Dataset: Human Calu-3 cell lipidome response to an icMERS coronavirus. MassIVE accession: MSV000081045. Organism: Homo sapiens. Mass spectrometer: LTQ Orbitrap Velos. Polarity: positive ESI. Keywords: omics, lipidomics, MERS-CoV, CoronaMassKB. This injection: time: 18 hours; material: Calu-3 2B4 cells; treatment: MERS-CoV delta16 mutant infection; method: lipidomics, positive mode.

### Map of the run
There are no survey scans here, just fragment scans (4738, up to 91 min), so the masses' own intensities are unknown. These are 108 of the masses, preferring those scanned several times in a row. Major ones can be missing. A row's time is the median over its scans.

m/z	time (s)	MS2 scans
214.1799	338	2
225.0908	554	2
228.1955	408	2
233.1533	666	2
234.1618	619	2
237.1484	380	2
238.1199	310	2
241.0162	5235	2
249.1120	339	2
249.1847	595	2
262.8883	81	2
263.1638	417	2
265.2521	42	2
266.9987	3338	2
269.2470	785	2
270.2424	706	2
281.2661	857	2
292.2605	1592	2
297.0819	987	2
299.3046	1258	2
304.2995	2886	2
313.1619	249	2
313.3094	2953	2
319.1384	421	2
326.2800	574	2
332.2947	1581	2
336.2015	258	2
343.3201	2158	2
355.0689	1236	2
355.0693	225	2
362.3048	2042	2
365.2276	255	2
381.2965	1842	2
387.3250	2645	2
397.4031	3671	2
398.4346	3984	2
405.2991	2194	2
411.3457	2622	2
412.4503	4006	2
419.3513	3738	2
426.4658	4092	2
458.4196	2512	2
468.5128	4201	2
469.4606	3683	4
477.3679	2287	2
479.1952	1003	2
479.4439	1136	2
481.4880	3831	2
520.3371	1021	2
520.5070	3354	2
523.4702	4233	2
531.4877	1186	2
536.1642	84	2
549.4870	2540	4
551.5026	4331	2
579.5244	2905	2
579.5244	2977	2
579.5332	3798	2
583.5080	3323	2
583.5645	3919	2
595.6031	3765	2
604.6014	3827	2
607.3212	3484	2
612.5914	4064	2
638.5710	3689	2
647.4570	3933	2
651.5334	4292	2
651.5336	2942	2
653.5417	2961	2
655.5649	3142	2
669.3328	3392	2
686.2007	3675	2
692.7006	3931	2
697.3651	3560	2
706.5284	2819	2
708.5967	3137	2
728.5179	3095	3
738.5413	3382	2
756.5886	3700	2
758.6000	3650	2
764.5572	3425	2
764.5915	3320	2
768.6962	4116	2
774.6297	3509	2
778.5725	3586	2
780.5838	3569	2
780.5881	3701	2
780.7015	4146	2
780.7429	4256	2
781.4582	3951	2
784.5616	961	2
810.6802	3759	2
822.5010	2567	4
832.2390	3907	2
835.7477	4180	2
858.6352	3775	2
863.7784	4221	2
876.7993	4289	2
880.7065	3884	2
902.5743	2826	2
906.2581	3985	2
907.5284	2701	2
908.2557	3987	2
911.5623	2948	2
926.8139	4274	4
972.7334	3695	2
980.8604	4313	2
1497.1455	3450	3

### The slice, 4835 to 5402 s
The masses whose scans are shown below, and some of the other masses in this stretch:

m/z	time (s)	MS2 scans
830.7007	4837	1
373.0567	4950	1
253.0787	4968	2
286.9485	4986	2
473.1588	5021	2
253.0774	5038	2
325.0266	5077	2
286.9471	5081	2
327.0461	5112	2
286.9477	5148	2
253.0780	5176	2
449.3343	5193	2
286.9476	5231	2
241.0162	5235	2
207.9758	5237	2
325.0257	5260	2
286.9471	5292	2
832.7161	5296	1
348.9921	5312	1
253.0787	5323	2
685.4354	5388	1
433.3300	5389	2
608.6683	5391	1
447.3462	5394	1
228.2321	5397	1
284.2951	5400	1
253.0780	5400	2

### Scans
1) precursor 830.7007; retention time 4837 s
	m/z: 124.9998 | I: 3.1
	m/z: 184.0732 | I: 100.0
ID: [M+H]+ of PC O-40:1, C48H96NO7P. Confidence 0.95.
Peak formulas, by exact mass:
- 184.0732 = C5H15NO4P+

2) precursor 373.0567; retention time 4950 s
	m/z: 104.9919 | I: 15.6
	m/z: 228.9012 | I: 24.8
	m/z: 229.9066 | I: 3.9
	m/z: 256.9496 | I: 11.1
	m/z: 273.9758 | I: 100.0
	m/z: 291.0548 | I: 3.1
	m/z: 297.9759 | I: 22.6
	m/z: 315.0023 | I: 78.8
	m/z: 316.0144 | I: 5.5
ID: Likely inorganic or metal-containing ion. Confidence 0.80.

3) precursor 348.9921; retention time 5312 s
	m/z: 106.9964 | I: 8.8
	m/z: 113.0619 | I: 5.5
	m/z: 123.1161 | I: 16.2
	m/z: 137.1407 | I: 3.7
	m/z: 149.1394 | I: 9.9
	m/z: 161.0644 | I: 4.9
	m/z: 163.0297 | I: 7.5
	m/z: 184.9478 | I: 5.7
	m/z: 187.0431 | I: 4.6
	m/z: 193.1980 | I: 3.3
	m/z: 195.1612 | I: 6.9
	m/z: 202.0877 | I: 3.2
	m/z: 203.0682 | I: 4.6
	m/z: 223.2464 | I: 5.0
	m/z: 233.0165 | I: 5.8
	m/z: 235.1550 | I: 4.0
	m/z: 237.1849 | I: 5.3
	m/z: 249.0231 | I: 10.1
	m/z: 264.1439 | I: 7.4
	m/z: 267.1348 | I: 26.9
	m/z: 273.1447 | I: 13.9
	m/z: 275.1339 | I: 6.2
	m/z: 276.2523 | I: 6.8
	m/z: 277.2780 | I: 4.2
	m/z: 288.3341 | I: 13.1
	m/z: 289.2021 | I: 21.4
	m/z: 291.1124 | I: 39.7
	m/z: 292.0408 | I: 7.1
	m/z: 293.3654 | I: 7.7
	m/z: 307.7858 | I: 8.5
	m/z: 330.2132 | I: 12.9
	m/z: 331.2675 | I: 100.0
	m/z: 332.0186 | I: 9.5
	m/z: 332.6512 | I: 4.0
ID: Low-mass fragments fit 123.1161 C9H15+.

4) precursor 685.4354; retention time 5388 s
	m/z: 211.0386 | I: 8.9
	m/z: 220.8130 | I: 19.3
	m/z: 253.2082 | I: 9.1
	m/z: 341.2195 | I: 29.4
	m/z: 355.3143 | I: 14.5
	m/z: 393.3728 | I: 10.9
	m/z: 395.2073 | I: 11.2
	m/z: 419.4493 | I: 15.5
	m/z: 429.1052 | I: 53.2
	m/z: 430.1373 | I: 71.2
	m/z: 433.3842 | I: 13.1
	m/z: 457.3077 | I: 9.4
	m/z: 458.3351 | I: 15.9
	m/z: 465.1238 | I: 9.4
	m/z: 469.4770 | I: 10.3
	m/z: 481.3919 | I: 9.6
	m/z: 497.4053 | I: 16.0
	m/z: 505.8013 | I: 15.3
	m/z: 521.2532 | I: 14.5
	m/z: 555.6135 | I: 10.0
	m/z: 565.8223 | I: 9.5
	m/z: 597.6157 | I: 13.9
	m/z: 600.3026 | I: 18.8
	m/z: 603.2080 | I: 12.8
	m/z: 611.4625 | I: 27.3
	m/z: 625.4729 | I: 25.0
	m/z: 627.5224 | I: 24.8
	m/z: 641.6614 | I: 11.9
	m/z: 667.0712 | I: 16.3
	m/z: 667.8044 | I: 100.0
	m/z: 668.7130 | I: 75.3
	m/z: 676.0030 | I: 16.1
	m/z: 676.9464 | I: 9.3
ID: Ion formula C42H63NaO4P+; adduct and structure open. Another ion of the same compound would help confirm this.

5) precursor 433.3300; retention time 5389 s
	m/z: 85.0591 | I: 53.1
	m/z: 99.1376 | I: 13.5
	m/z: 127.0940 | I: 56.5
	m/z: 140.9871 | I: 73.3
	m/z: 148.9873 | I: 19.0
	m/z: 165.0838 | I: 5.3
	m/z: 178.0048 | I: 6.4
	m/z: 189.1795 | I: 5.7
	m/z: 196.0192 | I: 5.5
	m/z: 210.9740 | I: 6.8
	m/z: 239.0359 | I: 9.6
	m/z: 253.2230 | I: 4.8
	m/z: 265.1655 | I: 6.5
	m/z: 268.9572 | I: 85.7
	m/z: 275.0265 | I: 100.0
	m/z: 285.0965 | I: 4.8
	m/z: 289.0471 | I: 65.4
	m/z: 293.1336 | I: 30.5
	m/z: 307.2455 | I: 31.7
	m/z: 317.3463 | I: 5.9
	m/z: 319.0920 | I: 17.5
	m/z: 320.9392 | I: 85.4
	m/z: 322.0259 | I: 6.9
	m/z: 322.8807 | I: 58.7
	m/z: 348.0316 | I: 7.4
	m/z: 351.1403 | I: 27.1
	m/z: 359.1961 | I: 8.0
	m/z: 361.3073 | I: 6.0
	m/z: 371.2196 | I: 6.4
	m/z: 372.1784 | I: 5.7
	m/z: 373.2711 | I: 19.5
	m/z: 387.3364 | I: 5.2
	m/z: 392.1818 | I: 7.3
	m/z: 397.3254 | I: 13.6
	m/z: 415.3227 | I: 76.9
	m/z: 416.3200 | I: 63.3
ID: Tentative composition C27H45O4+. Some main peaks are unassigned, so the spectrum may be mixed.

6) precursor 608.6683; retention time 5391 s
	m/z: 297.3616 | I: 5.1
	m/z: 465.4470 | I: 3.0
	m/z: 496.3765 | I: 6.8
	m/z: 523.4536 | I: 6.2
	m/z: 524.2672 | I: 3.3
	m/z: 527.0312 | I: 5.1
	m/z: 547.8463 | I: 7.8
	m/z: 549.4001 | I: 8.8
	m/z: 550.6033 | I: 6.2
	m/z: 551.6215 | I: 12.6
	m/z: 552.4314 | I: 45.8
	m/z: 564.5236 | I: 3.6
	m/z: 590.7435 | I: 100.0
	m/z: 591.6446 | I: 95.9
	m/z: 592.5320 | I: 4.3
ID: Tentative composition C41H86NO+. This scan alone may not settle the call.

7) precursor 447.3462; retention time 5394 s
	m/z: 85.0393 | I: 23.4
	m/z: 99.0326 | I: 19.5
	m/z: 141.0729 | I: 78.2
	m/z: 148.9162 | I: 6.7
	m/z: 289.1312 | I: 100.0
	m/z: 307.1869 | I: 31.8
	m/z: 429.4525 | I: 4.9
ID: Tentative composition C28H47O4+. This scan alone may not settle the call. Some main peaks are unassigned, so the spectrum may be mixed.

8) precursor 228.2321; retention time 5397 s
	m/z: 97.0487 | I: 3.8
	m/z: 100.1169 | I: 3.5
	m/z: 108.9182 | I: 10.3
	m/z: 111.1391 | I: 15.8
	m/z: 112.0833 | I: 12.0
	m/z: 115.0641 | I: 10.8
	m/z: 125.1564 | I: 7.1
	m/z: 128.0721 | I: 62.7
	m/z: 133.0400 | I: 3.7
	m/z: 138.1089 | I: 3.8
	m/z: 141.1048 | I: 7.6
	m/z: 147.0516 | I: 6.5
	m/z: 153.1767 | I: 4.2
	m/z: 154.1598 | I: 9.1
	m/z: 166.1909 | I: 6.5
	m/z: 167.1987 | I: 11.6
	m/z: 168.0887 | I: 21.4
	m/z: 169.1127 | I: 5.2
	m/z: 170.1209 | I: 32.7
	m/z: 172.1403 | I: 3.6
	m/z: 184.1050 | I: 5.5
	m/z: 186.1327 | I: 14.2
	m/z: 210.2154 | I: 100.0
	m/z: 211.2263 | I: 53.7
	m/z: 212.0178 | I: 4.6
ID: Tentative composition C14H30NO+. This scan alone may not settle the call. Some main peaks are unassigned, so the spectrum may be mixed.

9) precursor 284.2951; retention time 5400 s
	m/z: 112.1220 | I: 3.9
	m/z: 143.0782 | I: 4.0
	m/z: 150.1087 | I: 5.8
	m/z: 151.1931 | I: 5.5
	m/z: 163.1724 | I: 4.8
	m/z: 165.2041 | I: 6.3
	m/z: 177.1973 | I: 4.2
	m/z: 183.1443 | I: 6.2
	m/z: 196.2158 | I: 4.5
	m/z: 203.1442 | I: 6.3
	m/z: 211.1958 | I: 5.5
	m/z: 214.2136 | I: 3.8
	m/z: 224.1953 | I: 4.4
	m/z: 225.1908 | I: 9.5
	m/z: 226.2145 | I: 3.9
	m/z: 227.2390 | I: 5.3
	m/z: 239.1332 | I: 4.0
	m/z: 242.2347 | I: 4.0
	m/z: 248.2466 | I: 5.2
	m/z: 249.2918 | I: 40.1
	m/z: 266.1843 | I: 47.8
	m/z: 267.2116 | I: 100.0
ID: Tentative composition C18H38NO+. This scan alone may not settle the call. Some main peaks are unassigned, so the spectrum may be mixed.

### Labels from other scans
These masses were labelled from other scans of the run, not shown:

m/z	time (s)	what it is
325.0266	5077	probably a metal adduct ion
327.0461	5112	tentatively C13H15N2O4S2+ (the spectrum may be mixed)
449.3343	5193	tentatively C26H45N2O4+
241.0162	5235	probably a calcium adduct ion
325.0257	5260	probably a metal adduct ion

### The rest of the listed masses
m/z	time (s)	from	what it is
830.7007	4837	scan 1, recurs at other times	PC O-40:1, C48H96NO7P [M+H]+ (perhaps background, or a peak's tail)
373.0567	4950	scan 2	probably an inorganic or metal-containing ion
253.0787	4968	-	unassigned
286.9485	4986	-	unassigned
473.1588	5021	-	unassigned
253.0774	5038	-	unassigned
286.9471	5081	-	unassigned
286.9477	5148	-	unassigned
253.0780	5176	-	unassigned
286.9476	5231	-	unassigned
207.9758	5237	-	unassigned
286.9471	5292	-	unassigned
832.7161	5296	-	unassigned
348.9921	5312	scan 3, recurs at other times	unassigned (perhaps background, or a peak's tail)
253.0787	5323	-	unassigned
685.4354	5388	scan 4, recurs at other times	probably C42H63NaO4P+ (perhaps background, or a peak's tail)
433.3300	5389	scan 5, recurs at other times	tentatively C27H45O4+ (the spectrum may be mixed) (perhaps background, or a peak's tail)
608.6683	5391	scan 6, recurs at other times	tentatively C41H86NO+ (perhaps background, or a peak's tail)
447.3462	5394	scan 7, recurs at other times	tentatively C28H47O4+ (the spectrum may be mixed) (perhaps background, or a peak's tail)
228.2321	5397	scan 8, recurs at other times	tentatively C14H30NO+ (the spectrum may be mixed) (perhaps background, or a peak's tail)
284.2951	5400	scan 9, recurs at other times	tentatively C18H38NO+ (the spectrum may be mixed) (perhaps background, or a peak's tail)
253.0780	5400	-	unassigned